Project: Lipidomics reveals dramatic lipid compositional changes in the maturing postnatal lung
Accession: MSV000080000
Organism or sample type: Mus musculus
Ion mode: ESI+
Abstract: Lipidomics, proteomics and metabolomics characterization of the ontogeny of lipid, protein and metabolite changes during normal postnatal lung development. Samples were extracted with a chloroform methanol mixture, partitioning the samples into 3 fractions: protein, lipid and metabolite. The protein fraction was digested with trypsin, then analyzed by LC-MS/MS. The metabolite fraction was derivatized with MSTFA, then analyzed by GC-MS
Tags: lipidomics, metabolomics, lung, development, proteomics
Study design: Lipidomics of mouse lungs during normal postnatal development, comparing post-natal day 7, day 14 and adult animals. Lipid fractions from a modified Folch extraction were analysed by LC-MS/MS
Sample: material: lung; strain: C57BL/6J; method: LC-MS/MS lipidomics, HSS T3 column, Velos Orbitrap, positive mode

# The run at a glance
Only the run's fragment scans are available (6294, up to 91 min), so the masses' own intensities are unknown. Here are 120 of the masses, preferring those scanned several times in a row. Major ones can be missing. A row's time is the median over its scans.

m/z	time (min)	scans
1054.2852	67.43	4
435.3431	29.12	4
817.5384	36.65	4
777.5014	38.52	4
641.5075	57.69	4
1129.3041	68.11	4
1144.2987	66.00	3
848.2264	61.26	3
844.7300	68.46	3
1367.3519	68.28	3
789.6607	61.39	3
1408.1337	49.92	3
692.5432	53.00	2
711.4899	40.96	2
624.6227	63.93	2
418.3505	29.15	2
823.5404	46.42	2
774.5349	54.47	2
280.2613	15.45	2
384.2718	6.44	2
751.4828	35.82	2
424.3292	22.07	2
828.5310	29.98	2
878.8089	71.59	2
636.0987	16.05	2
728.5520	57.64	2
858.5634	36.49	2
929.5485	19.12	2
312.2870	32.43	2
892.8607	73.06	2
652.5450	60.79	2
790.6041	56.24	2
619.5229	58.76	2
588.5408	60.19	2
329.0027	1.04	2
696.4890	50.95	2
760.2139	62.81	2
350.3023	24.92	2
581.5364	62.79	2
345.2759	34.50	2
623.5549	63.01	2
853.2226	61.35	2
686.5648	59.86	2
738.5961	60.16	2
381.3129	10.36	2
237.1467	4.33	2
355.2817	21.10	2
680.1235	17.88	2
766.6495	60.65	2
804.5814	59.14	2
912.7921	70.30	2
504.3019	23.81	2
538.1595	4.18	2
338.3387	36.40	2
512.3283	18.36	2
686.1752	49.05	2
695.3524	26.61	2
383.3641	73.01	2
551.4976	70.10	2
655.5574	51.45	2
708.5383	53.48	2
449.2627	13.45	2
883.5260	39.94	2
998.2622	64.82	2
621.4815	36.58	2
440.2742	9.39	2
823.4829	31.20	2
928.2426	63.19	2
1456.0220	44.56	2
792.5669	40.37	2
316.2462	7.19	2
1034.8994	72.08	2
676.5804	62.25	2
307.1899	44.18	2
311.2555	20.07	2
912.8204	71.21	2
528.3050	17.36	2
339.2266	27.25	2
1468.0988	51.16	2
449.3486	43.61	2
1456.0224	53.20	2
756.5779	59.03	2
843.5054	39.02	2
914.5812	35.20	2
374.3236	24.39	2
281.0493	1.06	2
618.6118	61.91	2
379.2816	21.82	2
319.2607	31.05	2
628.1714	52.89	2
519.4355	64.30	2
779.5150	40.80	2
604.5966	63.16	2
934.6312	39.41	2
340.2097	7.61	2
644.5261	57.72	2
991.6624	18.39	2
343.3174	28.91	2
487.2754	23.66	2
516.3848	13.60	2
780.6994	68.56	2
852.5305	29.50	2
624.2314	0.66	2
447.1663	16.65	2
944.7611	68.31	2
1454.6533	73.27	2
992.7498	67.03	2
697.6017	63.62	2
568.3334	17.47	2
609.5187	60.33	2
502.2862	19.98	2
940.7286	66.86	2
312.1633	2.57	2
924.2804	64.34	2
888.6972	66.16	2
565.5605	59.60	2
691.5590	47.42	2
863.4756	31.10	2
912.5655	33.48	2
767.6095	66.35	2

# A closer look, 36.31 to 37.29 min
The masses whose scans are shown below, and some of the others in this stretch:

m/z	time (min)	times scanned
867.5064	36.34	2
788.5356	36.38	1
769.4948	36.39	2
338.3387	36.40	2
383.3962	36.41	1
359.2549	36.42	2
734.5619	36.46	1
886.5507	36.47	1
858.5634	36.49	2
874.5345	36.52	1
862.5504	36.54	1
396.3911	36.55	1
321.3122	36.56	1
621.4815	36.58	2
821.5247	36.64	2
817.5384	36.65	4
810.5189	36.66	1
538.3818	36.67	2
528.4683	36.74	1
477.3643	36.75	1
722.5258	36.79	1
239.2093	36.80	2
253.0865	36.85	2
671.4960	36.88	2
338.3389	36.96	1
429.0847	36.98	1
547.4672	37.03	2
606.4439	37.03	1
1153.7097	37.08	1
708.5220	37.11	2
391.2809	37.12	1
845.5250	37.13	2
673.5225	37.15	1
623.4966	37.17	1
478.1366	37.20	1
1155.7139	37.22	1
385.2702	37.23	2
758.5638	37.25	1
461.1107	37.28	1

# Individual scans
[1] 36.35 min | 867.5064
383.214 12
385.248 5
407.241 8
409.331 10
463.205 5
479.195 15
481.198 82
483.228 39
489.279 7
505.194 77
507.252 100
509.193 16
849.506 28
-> Ion formula probably C48H77NaO10P+. A better scan would help confirm this. (p = 0.72).
Assigned peaks:
- 407.241 C23H35O6+
- 481.198 C24H34O8P+
- 483.228 C28H36O5P+

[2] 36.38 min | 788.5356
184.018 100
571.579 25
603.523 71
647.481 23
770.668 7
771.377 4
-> Ion formula probably C42H79NO10P+.

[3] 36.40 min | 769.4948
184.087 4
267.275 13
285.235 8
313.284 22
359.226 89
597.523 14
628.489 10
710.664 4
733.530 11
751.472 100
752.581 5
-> Ion formula probably C42H74O10P+. A better scan would help confirm this. Some main peaks are unassigned, so the spectrum may be mixed.

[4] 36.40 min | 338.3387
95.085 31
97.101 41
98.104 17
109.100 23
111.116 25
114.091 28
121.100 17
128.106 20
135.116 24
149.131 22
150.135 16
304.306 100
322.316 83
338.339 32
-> Ion formula C22H44NO+; adduct and structure open. (p = 0.92).
Assigned peaks:
- 95.085 C7H11+
- 97.101 C7H13+
- 109.100 C8H13+
- 111.116 C8H15+
- 114.091 C6H12NO+
- 121.100 C9H13+
- 128.106 C7H14NO+
- 135.116 C10H15+
- 149.131 C11H17+
- 338.339 C22H44NO+ precursor

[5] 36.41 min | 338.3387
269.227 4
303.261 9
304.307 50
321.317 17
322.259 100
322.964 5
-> Ion formula probably C22H44NO+. A better scan would help confirm this. Some main peaks are unassigned, so the spectrum may be mixed.

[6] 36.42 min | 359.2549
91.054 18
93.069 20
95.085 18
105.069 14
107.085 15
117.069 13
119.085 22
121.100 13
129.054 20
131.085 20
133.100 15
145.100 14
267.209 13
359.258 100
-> Ion formula C23H35O3+; adduct and structure open. (p = 1.00).
Assigned peaks:
- 91.054 C7H7+
- 93.069 C7H9+
- 95.085 C7H11+
- 105.069 C8H9+
- 107.085 C8H11+
- 117.069 C9H9+
- 119.085 C9H11+
- 121.100 C9H13+
- 129.054 C6H9O3+
- 131.085 C10H11+
- 133.100 C10H13+
- 145.100 C11H13+
- 267.209 C20H27+
- 359.258 C23H35O3+ precursor

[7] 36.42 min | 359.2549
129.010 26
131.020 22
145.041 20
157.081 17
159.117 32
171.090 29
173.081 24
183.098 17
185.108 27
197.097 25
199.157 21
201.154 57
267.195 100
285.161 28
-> Ion formula probably C23H35O3+. Some main peaks are unassigned, so the spectrum may be mixed.

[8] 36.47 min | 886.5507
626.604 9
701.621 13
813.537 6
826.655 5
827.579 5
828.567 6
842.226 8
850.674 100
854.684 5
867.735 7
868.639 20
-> Ion formula probably C50H81NO10P+. A better scan would help confirm this. Some main peaks are unassigned, so the spectrum may be mixed.

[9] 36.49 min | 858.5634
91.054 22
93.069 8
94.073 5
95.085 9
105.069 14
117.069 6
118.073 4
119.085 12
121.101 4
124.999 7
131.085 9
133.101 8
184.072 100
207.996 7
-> Fragments with one fitting formula: 133.101 C10H13+, 131.085 C10H11+, 119.085 C9H11+, 117.069 C9H9+, 105.069 C8H9+, 95.085 C7H11+, 93.069 C7H9+, 91.054 C7H7+. Possible markers: 91.054 (benzyl or tropylium). Formula: undetermined. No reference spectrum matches.

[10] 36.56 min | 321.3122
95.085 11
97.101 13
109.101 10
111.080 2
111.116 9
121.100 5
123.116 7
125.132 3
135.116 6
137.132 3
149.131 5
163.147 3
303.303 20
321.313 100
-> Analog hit: Lactobacillic acid | CCCCCCC1CC1CCCCCCCCCC(=O)O | [M+H-H2O]+ | delta +42.0470 | +C3H6. That gives C22H41O+.
Assigned peaks:
- 95.085 C7H11+
- 97.101 C7H13+
- 109.101 C8H13+
- 111.080 C7H11O+
- 111.116 C8H15+
- 121.100 C9H13+
- 123.116 C9H15+
- 125.132 C9H17+
- 135.116 C10H15+
- 137.132 C10H17+
- 149.131 C11H17+
- 163.147 C12H19+
- 303.303 C22H39+
- 321.313 C22H41O+ precursor

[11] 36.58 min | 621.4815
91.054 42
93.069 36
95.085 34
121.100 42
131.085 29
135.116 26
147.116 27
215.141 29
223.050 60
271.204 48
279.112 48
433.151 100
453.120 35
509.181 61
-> Fragments with one fitting formula: 147.116 C11H15+, 135.116 C10H15+, 131.085 C10H11+, 121.100 C9H13+, 95.085 C7H11+, 93.069 C7H9+, 91.054 C7H7+. Possible markers: 91.054 (benzyl or tropylium). Formula: undetermined. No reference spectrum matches.

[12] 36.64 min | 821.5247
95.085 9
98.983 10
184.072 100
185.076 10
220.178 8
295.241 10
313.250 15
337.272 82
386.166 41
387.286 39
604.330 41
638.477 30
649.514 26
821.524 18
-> Fragments with one fitting formula: 95.085 C7H11+. Formula: undetermined. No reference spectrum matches.

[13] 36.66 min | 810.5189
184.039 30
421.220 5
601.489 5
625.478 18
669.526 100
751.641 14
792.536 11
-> Ion formula probably C44H77NO10P+. A better scan would help confirm this.

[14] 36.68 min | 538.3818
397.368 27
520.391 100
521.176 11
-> Ion formula C27H57NO7P+; adduct and structure open. Some main peaks are unassigned, so the spectrum may be mixed.

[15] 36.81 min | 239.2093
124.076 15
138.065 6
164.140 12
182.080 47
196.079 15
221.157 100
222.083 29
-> Ion formula C14H27N2O+; adduct and structure open. A better scan would help confirm this. Some main peaks are unassigned, so the spectrum may be mixed.

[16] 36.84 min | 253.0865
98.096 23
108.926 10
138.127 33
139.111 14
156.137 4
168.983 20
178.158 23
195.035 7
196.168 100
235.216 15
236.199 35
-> Fragments with one fitting formula: 139.111 C9H15O+, 98.096 C6H12N+. Formula: undetermined. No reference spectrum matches.

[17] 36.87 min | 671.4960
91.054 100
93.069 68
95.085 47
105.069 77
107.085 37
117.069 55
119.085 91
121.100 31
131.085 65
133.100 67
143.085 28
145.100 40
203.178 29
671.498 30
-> Ion formula probably C45H67O4+.
Assigned peaks:
- 91.054 C7H7+
- 93.069 C7H9+
- 95.085 C7H11+
- 105.069 C8H9+
- 107.085 C8H11+
- 117.069 C9H9+
- 119.085 C9H11+
- 121.100 C9H13+
- 131.085 C10H11+
- 133.100 C10H13+
- 143.085 C11H11+
- 145.100 C11H13+
- 203.178 C15H23+
- 671.498 C45H67O4+ precursor

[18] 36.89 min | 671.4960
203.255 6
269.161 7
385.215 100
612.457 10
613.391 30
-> Ion formula probably C45H67O4+.
Assigned peaks:
- 385.215 C27H29O2+

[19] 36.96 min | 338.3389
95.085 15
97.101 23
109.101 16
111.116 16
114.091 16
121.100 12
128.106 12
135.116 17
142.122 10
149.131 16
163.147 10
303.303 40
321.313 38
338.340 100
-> Ion C22H44NO+, likely [M+H]+ of C22H43NO; structure open. (p = 0.97).
Assigned peaks:
- 95.085 C7H11+
- 97.101 C7H13+
- 109.101 C8H13+
- 111.116 C8H15+
- 114.091 C6H12NO+
- 121.100 C9H13+
- 128.106 C7H14NO+
- 135.116 C10H15+
- 142.122 C8H16NO+
- 149.131 C11H17+
- 163.147 C12H19+
- 303.303 C22H39+
- 321.313 C22H41O+
- 338.340 C22H44NO+ precursor

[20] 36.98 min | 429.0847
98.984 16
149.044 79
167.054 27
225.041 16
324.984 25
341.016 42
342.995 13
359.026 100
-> Reads as siloxane background ion. (p = 0.95)

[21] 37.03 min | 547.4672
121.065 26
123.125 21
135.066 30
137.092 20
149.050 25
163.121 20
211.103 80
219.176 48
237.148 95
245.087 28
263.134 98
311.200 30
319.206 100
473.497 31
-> Ion formula C35H63O4+; adduct and structure open. A better scan would help confirm this.

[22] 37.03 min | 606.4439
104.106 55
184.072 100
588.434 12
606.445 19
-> Fragments are those of a lysophosphatidylcholine. Mass fits LPC 24:1, C32H64NO7P, as [M+H]+.
Assigned peaks:
- 104.106 C5H14NO+
- 184.072 C5H15NO4P+
- 588.434 C32H63NO6P+
- 606.445 C32H65NO7P+ precursor

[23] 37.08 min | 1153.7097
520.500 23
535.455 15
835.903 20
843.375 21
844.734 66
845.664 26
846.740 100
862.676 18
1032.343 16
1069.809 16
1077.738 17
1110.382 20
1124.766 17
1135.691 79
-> Ion formula probably C57H105N2O21+.

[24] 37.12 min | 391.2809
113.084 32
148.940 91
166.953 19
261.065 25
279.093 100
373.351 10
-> Ion formula probably C24H39O4+. A better scan would help confirm this. Some main peaks are unassigned, so the spectrum may be mixed.

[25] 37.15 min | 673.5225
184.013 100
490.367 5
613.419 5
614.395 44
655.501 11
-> Ion formula probably C37H74N2O6P+. A better scan would help confirm this.

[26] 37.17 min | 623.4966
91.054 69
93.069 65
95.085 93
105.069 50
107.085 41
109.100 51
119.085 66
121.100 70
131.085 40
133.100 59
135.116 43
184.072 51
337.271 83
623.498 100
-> Level 4: C41H67O4+.
Assigned peaks:
- 91.054 C7H7+
- 93.069 C7H9+
- 95.085 C7H11+
- 105.069 C8H9+
- 107.085 C8H11+
- 109.100 C8H13+
- 119.085 C9H11+
- 121.100 C9H13+
- 131.085 C10H11+
- 133.100 C10H13+
- 135.116 C10H15+
- 337.271 C21H37O3+
- 623.498 C41H67O4+ precursor

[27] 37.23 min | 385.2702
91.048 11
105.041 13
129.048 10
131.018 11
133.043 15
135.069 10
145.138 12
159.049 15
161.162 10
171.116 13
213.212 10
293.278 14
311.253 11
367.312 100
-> Ion formula C25H37O3+; adduct and structure open. A better scan would help confirm this. Some main peaks are unassigned, so the spectrum may be mixed.

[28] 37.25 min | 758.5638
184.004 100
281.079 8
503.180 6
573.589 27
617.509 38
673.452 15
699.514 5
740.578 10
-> Ion formula probably C42H81NO8P+. A better scan would help confirm this.

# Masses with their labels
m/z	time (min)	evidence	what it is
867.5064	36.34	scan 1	tentatively C48H77NaO10P+
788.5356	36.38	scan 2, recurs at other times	tentatively C42H79NO10P+ (perhaps background, or a peak's tail)
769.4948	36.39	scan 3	tentatively C42H74O10P+ (the spectrum may be mixed)
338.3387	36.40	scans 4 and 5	C22H44NO+
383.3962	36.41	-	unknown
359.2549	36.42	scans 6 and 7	C23H35O3+
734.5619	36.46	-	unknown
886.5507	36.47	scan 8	tentatively C50H81NO10P+ (the spectrum may be mixed)
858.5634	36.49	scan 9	unknown
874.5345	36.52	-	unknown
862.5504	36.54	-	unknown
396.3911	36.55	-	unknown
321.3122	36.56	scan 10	C22H41O+
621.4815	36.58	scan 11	unknown
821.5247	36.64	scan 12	unknown
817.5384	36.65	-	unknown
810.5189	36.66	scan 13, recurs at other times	tentatively C44H77NO10P+ (perhaps background, or a peak's tail)
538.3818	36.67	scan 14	probably C27H57NO7P+ (the spectrum may be mixed)
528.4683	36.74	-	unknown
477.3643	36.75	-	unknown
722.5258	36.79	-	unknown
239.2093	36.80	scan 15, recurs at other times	probably C14H27N2O+ (the spectrum may be mixed) (perhaps background, or a peak's tail)
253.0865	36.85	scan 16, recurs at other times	unknown (perhaps background, or a peak's tail)
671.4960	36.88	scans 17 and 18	tentatively C45H67O4+
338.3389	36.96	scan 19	probably C22H43NO [M+H]+
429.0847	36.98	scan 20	probably a siloxane background ion
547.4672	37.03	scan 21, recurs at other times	probably C35H63O4+ (perhaps background, or a peak's tail)
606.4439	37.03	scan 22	LPC 24:1, C32H64NO7P [M+H]+
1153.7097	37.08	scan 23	tentatively C57H105N2O21+
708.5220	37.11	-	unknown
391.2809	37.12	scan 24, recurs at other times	tentatively C24H39O4+ (the spectrum may be mixed) (perhaps background, or a peak's tail)
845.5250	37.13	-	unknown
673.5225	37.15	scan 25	tentatively C37H74N2O6P+
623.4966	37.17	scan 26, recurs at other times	C41H67O4+ (perhaps background, or a peak's tail)
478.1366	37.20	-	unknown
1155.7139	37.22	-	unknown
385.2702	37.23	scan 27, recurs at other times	probably C25H37O3+ (the spectrum may be mixed) (perhaps background, or a peak's tail)
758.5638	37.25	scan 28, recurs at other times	tentatively C42H81NO8P+ (perhaps background, or a peak's tail)
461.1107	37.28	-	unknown